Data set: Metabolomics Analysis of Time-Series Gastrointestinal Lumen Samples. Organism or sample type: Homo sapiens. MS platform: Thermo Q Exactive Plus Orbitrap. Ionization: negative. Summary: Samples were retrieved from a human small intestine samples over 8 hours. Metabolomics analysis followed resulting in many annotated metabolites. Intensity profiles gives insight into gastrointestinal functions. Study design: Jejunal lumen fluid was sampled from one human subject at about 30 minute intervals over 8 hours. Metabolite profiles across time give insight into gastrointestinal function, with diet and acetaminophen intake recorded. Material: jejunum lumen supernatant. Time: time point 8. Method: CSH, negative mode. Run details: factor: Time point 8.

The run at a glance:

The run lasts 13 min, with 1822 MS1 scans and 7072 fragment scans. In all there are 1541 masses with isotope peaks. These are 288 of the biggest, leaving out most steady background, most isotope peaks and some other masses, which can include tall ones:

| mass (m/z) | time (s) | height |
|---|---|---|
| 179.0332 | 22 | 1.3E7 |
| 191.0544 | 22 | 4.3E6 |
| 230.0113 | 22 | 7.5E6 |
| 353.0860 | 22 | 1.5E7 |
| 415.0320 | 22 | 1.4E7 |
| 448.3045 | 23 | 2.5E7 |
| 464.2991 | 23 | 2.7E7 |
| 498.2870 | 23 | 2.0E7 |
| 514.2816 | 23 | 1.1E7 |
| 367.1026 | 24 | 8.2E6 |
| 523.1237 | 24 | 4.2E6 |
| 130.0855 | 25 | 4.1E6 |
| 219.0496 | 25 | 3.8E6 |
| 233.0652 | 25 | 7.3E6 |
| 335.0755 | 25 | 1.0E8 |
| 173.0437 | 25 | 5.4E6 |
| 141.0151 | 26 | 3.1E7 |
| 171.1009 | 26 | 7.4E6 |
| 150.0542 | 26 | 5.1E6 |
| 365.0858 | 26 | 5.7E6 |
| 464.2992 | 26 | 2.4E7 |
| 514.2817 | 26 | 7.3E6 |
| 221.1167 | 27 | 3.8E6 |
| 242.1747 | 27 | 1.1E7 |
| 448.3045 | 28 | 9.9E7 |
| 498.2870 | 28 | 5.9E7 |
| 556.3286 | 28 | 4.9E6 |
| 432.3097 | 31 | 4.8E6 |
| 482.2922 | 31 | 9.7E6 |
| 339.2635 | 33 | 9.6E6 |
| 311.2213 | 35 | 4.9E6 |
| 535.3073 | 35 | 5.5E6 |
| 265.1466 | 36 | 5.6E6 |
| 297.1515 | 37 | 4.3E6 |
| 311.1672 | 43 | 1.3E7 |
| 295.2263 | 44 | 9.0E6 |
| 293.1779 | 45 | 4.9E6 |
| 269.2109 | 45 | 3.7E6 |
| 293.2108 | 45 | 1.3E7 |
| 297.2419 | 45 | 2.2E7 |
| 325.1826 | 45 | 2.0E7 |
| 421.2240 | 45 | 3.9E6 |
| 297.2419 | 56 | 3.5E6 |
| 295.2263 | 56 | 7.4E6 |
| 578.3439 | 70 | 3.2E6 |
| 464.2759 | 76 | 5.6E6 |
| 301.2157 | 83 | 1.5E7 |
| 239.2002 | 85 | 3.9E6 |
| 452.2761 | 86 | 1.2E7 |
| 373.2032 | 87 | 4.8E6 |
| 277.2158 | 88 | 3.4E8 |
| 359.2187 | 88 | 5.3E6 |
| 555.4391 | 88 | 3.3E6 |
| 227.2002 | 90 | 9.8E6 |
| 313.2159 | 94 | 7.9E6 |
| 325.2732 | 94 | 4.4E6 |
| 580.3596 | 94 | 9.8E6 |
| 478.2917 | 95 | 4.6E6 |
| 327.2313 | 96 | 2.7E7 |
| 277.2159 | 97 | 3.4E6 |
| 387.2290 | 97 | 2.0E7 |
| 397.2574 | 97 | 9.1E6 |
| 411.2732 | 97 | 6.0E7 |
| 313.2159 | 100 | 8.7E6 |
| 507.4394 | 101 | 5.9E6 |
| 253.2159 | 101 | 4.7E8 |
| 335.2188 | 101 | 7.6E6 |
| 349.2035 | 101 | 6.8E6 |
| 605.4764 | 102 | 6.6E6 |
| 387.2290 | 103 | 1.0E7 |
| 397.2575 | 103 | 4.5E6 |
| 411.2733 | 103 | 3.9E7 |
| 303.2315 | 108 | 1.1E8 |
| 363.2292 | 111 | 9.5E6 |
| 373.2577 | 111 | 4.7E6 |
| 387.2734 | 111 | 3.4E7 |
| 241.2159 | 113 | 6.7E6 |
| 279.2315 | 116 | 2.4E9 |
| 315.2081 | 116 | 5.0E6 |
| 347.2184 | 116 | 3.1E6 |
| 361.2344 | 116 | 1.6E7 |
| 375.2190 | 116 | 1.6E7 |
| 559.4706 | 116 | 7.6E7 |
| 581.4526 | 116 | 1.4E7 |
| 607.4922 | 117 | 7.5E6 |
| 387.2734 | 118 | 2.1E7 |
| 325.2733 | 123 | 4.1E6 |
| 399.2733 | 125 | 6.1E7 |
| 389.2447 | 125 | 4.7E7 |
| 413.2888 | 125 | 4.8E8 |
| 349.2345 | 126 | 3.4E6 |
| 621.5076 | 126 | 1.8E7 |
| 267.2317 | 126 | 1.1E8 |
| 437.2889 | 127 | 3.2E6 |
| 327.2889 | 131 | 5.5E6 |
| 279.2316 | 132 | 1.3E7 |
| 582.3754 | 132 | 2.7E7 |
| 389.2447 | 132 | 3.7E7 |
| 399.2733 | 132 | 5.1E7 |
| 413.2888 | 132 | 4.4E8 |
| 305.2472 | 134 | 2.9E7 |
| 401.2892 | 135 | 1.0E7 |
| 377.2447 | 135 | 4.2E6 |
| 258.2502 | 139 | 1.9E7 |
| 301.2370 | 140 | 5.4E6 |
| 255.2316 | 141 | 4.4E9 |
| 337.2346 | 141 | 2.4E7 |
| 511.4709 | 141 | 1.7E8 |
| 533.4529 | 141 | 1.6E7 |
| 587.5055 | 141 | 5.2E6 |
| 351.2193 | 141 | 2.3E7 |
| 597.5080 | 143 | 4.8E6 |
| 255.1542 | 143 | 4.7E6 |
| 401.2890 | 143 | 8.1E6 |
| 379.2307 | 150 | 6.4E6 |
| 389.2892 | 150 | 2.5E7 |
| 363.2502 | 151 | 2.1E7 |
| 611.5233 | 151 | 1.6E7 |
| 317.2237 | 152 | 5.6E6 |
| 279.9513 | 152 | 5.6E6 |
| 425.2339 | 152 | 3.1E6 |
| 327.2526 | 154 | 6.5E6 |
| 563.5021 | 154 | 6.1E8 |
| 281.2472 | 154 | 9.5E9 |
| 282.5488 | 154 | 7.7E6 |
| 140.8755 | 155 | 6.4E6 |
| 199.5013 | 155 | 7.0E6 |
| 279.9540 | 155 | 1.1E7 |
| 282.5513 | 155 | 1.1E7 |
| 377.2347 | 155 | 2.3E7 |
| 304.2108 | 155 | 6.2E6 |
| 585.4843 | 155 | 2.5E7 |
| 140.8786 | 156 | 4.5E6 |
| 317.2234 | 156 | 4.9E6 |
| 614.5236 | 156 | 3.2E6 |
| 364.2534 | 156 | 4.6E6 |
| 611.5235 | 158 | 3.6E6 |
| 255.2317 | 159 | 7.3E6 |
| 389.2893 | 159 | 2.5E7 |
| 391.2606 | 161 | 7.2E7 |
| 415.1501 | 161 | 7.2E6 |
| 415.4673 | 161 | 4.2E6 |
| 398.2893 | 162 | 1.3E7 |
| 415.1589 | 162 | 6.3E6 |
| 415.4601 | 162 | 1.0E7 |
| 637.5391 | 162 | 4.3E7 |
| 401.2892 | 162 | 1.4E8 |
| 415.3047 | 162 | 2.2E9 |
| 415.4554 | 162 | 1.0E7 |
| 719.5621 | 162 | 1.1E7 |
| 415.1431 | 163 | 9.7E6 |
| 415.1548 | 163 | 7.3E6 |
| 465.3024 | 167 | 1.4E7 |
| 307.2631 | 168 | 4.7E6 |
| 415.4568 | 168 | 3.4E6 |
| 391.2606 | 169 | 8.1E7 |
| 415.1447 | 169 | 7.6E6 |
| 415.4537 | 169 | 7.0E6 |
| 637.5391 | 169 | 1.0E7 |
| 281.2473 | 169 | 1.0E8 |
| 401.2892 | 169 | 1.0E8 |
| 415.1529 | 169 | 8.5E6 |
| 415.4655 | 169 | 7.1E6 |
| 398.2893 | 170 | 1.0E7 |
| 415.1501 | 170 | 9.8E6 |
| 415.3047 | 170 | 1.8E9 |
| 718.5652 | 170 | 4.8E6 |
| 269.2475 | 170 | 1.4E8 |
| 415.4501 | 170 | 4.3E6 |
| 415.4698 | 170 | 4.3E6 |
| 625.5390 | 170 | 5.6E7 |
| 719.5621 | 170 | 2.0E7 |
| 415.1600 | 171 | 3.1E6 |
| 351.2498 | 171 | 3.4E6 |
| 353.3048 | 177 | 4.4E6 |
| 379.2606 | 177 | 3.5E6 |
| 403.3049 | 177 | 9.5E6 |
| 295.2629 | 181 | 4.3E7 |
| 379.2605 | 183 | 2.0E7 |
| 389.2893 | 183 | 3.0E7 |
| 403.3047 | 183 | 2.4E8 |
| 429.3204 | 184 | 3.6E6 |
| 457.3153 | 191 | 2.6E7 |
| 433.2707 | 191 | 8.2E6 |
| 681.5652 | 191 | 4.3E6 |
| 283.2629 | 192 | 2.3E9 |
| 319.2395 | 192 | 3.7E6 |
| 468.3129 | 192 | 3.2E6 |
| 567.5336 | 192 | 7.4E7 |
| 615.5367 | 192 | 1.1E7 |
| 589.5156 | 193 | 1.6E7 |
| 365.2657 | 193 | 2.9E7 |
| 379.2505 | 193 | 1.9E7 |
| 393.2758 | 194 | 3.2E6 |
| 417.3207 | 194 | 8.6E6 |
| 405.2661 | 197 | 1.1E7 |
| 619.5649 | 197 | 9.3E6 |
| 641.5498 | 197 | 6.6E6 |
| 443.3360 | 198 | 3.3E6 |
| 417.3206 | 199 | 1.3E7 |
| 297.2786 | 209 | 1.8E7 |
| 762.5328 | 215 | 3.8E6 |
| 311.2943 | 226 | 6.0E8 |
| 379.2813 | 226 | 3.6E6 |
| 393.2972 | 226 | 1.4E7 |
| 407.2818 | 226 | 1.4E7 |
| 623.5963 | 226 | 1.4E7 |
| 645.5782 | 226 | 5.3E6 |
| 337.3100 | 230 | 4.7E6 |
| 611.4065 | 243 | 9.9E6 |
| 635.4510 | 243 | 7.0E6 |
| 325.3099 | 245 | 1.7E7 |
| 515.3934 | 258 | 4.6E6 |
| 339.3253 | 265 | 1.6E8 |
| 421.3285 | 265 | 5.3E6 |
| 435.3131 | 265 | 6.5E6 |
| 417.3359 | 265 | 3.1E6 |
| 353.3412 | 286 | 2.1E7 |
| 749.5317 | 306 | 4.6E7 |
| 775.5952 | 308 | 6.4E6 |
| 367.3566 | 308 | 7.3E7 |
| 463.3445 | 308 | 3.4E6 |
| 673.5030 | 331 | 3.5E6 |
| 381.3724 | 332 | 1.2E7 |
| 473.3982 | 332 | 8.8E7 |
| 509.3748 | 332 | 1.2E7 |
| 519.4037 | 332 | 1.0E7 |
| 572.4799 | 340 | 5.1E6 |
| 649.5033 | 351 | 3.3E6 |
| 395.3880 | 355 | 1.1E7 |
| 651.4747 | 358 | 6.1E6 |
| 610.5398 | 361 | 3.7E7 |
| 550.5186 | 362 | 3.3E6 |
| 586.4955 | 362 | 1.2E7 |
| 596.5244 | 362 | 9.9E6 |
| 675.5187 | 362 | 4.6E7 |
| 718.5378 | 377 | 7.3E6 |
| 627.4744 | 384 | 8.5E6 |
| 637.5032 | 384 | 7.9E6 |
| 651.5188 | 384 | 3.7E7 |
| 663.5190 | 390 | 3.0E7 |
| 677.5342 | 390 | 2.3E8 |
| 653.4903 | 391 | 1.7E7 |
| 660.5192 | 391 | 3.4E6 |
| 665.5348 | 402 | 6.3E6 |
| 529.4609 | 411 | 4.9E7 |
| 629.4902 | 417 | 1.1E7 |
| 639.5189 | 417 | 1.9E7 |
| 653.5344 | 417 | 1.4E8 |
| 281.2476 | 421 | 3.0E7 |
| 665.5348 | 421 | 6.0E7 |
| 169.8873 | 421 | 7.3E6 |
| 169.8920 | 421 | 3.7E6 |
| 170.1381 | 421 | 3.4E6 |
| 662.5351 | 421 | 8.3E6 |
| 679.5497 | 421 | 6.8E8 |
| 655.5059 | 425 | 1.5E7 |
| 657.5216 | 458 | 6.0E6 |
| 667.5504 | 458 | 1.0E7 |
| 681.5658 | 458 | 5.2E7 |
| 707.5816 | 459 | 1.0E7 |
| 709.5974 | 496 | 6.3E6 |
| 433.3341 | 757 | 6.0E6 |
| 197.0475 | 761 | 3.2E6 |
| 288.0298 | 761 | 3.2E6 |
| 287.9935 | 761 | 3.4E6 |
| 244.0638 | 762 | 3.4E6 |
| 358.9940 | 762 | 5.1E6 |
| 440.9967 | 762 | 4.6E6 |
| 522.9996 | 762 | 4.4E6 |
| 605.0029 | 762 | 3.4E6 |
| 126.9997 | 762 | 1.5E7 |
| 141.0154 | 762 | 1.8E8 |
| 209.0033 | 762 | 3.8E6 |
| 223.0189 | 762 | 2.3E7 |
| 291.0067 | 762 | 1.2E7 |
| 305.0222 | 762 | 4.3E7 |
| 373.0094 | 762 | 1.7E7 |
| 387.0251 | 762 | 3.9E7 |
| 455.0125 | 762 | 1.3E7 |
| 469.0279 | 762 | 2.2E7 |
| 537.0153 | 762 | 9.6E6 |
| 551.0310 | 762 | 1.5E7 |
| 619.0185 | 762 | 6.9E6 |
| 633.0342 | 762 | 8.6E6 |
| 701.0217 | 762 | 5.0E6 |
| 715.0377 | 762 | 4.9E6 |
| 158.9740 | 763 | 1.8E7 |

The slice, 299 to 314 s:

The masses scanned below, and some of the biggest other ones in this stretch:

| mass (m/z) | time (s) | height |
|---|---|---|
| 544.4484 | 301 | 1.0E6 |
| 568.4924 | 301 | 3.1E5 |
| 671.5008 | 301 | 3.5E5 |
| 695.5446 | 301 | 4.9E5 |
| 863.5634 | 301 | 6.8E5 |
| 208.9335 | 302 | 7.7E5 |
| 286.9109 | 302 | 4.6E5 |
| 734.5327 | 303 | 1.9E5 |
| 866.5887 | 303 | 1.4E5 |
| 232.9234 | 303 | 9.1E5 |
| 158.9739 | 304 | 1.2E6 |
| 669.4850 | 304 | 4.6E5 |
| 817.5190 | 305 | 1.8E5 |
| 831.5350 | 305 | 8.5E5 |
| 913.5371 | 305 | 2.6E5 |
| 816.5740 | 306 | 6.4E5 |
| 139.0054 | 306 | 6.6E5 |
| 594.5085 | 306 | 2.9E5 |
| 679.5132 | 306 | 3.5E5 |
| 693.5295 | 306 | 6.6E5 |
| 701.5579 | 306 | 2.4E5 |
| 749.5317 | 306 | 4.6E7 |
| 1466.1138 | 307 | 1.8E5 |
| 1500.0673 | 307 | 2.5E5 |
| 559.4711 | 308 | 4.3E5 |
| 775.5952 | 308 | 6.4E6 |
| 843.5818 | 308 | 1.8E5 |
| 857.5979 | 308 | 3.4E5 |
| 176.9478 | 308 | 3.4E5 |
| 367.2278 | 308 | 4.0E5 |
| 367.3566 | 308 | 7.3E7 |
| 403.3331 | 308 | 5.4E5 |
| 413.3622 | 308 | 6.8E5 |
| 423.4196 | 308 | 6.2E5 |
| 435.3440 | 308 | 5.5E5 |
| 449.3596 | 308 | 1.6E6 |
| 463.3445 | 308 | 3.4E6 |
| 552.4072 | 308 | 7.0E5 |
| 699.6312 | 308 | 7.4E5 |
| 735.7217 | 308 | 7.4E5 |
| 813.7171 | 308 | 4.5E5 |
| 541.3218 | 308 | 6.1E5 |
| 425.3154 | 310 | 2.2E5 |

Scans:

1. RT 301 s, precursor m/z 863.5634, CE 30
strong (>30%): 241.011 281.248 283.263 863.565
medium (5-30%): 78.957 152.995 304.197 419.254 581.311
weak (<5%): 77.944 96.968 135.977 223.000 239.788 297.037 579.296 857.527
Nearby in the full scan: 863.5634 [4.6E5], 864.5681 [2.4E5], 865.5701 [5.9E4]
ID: Level 3: PI 18:0_18:1 | C45H85O13P | [M-H]-. Chain lengths come from the fragments; sn-positions and double-bond positions are open.
Peak assignments: 152.995 = C3H6O5P-; 223.000 = C6H8O7P-; 281.248 = C18H33O2-; 283.263 = C18H35O2-; 863.565 = precursor

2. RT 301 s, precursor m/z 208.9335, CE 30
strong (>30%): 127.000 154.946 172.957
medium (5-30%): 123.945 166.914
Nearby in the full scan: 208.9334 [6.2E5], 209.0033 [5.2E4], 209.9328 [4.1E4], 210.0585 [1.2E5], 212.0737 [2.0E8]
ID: Tentative composition C7H4Cl3O-. A better scan would help confirm this.

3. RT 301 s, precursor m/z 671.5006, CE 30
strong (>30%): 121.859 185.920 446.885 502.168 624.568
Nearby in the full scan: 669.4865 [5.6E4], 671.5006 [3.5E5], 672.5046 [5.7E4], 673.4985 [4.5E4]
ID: Reads as inorganic or metal-containing ion.

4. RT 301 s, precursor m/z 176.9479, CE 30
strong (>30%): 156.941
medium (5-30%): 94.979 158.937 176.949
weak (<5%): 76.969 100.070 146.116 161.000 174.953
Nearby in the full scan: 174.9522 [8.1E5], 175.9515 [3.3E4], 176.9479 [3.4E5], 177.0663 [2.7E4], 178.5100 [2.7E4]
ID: Losses from the precursor: H2O to 158.937, HF to 156.941. No formula scored well. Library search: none.

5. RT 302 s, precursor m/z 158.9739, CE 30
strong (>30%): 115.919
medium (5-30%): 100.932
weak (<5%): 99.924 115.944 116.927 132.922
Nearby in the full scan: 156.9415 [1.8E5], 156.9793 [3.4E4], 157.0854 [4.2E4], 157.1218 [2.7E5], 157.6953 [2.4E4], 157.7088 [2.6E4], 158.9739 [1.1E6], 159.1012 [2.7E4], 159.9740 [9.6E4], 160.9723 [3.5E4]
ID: Reads as inorganic or metal-containing ion.

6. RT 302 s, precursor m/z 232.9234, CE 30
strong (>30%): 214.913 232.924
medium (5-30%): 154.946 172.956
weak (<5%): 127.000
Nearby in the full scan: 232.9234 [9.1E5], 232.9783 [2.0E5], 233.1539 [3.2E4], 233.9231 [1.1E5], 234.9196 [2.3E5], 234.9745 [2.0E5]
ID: Reads as inorganic or metal-containing ion.

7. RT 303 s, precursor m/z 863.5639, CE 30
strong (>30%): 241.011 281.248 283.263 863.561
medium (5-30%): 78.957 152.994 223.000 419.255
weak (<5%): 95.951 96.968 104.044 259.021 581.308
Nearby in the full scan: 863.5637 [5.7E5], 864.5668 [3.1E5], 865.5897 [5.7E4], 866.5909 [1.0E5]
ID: Lipid: PI 18:0_18:1 (C45H85O13P, [M-H]-). Chain lengths come from the fragments; sn-positions and double-bond positions are open.
Peak assignments: 96.968 = H2O4P-; 152.994 = C3H6O5P-; 223.000 = C6H8O7P-; 281.248 = C18H33O2-; 283.263 = C18H35O2-; 581.308 = C27H50O11P-; 863.561 = precursor

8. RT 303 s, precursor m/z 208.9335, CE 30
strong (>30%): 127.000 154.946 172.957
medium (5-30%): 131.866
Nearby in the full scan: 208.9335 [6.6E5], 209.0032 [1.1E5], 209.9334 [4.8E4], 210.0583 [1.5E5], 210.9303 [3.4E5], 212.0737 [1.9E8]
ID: Ion C7H4Cl3O-, likely [M-H]- of C7H5Cl3O; structure open. A better scan would help confirm this.
Peak assignments: 172.957 = C7H3Cl2O- loss of HCl

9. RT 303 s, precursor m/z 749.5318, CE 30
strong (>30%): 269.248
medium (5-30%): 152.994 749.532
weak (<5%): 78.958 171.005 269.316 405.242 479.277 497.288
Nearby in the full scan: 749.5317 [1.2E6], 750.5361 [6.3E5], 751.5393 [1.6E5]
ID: Level 3: PG 17:0_17:0 | C40H79O10P | [M-H]-.
Peak assignments: 152.994 = C3H6O5P-; 269.248 = C17H33O2-; 749.532 = precursor

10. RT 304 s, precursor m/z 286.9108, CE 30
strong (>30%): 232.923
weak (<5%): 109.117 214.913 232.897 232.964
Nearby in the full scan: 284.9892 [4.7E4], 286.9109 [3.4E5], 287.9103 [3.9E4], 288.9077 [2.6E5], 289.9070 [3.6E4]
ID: Reads as inorganic or metal-containing ion. A better scan would help confirm this.

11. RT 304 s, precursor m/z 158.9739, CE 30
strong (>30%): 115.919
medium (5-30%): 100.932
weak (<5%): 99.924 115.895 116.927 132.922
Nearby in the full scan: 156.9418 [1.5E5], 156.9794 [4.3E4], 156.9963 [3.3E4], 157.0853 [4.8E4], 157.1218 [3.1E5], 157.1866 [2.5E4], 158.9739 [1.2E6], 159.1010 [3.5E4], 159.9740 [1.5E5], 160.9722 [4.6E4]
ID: Reads as inorganic or metal-containing ion.

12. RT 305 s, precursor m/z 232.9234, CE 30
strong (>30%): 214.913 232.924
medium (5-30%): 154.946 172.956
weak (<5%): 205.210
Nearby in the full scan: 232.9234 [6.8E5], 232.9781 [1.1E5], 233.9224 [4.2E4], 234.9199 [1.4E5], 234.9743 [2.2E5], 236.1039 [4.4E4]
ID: Reads as inorganic or metal-containing ion.

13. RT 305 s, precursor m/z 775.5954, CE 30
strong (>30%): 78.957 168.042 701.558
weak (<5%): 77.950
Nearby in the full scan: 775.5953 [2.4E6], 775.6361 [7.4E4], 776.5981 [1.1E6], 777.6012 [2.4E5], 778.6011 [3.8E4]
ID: Ion C42H84N2O8P-, likely [M+CH3COO]- of C40H81N2O6P; structure open. Likely class: Sphingolipids.
Peak assignments: 78.957 = O3P-; 168.042 = C4H11NO4P-; 701.558 = C39H78N2O6P- loss of C3H6O2

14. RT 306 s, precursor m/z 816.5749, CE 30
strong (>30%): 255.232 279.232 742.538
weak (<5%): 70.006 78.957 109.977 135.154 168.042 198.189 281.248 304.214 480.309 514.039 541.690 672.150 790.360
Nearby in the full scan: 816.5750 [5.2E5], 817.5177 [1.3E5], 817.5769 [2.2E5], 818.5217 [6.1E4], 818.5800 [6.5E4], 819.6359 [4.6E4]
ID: Fragments are those of a phosphatidylcholine. Mass fits PC 16:0_18:2, C42H80NO8P, as [M+CH3COO]-.
Peak assignments: 255.232 = C16H31O2-; 279.232 = C18H31O2-

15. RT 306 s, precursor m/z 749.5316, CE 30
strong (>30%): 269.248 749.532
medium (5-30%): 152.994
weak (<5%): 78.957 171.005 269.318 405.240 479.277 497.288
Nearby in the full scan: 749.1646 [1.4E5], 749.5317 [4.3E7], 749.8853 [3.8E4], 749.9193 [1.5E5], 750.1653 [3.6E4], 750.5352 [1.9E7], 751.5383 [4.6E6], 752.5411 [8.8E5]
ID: phosphatidylglycerol (or its isomer BMP); PG 17:0_17:0; C40H79O10P; [M-H]-.
Peak assignments: 152.994 = C3H6O5P-; 269.248 = C17H33O2-; 749.532 = precursor

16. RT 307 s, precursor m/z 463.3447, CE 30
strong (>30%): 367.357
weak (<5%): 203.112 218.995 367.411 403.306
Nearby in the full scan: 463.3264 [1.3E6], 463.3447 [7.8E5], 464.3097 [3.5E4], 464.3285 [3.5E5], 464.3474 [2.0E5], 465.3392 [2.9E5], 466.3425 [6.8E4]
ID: Candidate ion formulas, none certain: C28H47O5- 0.11. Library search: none. The spectrum may be mixed.

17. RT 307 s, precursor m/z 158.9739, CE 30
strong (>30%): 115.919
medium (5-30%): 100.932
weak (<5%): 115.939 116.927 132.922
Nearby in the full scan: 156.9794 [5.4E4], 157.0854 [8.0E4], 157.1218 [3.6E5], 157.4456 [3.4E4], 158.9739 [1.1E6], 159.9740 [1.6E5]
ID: Reads as inorganic or metal-containing ion.

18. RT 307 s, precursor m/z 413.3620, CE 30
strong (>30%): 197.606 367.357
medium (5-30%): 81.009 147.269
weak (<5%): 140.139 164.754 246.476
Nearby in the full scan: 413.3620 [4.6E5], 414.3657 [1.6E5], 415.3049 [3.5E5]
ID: Composition C25H49O4-; not identified further. Likely class: Fatty Acyls.
Peak assignments: 367.357 = C24H47O2- loss of CH2O2

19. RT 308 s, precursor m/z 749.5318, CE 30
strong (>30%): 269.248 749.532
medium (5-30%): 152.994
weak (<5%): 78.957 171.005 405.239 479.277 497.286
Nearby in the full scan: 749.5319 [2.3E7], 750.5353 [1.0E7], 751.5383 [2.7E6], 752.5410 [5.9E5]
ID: Fragments are those of a phosphatidylglycerol (or its isomer BMP). Mass fits PG 17:0_17:0, C40H79O10P, as [M-H]-.
Peak assignments: 152.994 = C3H6O5P-; 269.248 = C17H33O2-; 749.532 = precursor

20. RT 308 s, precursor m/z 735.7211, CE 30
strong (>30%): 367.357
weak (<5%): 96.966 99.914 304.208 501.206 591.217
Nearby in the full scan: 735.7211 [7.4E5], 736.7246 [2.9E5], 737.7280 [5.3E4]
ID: Appears at about the same time as scan 18, and the two masses fit one molecule, C24H48O2, as [M+HCOO]- there and [2M-H]- here. That would make the ion C48H95O4-.
Peak assignments: 367.357 = C24H47O2-

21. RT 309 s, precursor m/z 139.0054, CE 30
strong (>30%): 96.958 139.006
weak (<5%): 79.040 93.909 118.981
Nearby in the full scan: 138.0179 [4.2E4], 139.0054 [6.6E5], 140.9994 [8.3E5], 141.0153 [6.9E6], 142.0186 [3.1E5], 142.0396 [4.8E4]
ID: Reads as inorganic or metal-containing ion.

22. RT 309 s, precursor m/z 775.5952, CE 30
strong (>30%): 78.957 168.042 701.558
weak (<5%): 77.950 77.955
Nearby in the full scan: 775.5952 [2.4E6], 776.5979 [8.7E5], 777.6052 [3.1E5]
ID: Ion C42H84N2O8P-, likely [M+CH3COO]- of C40H81N2O6P; structure open. Likely class: Sphingolipids.
Peak assignments: 78.957 = O3P-; 168.042 = C4H11NO4P-; 701.558 = C39H78N2O6P- loss of C3H6O2

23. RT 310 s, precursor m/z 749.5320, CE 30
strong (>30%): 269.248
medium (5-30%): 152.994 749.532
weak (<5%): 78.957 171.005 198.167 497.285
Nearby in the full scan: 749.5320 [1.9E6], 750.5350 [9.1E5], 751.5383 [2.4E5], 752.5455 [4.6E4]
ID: [M-H]- of PG 17:0_17:0, C40H79O10P (rule-based lipid annotation).
Peak assignments: 152.994 = C3H6O5P-; 269.248 = C17H33O2-; 749.532 = precursor

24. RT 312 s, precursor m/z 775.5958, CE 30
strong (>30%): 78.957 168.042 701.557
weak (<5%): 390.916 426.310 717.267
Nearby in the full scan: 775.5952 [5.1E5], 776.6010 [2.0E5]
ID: Ion C42H84N2O8P-, likely [M+CH3COO]- of C40H81N2O6P; structure open. Likely class: Sphingolipids.
Peak assignments: 78.957 = O3P-; 168.042 = C4H11NO4P-; 701.557 = C39H78N2O6P- loss of C3H6O2

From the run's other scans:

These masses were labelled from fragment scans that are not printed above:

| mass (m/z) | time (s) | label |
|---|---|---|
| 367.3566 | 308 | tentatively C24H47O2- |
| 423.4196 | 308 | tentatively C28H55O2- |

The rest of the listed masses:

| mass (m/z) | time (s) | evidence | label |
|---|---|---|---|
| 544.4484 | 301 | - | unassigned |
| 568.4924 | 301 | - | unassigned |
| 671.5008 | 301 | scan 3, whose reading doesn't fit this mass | unassigned |
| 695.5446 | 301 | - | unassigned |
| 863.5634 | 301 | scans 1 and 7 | PI 18:0_18:1, C45H85O13P [M-H]- |
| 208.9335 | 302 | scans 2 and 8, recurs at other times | probably C7H5Cl3O [M-H]- (perhaps background, or a peak's tail) |
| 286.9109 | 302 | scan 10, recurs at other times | probably an inorganic or metal-containing ion (perhaps background, or a peak's tail) |
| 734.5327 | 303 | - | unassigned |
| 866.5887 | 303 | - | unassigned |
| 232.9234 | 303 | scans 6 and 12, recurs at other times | probably an inorganic or metal-containing ion (perhaps background, or a peak's tail) |
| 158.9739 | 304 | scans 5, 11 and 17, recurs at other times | probably an inorganic or metal-containing ion (perhaps background, or a peak's tail) |
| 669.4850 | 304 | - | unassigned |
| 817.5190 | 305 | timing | probably [M-H+HCOONa]- of the molecule that gives 749.5317 (PG 17:0_17:0 or its isomer BMP) |
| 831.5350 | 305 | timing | probably [M-H+CH3COONa]- of the molecule that gives 749.5317 (PG 17:0_17:0 or its isomer BMP) |
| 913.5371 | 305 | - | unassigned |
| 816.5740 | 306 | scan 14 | PC 16:0_18:2, C42H80NO8P [M+CH3COO]- |
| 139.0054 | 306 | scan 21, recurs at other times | probably an inorganic or metal-containing ion (perhaps background, or a peak's tail) |
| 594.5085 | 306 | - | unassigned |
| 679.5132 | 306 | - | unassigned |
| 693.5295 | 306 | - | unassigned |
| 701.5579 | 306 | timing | probably an in-source fragment of the molecule that gives 775.5952 (C40H81N2O6P) |
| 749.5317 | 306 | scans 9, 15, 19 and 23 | PG 17:0_17:0 or its isomer BMP, C40H79O10P [M-H]- |
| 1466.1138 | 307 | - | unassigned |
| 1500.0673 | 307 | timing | probably [2M-H]- of the molecule that gives 749.5317 (PG 17:0_17:0 or its isomer BMP) |
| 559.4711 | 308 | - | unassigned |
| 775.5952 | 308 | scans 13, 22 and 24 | probably C40H81N2O6P [M+CH3COO]- |
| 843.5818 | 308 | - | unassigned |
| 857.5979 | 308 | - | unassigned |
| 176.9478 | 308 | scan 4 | unassigned |
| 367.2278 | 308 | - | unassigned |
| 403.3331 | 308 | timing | probably [M+Cl]- of the molecule that gives 367.3566 (tentatively C24H48O2) |
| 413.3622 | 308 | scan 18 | C25H49O4-, which with 435.3440, 449.3596 and 735.7217 fits [M+HCOO]- of C24H48O2 |
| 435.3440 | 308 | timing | probably [M-H+HCOONa]- of the molecule that gives 413.3622 (C24H48O2) |
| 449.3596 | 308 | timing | probably [M-H+CH3COONa]- of the molecule that gives 413.3622 (C24H48O2) |
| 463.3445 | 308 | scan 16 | unassigned |
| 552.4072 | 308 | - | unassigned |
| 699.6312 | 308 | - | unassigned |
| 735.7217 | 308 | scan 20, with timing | probably [2M-H]- of the molecule that gives 413.3622 (C24H48O2) |
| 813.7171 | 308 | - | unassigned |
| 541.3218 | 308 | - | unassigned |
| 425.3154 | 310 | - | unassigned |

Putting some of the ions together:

- At 306 s, 4 masses probably come from one molecule, PG 17:0_17:0 or its isomer BMP (C40H79O10P): 749.5317 [M-H]-, 817.5190 [M-H+HCOONa]-, 831.5350 [M-H+CH3COONa]- and 1500.0673 [2M-H]-.
- At 308 s, 2 masses probably come from one molecule, C40H81N2O6P: 775.5952 [M+CH3COO]- and 701.5579 fragment.
- At 308 s, 4 masses probably come from one molecule, C24H48O2: 413.3622 [M+HCOO]-, 435.3440 [M-H+HCOONa]-, 449.3596 [M-H+CH3COONa]- and 735.7217 [2M-H]-.
- At 308 s, 2 masses probably come from one molecule, C24H48O2: 367.3566 [M-H]- and 403.3331 [M+Cl]-.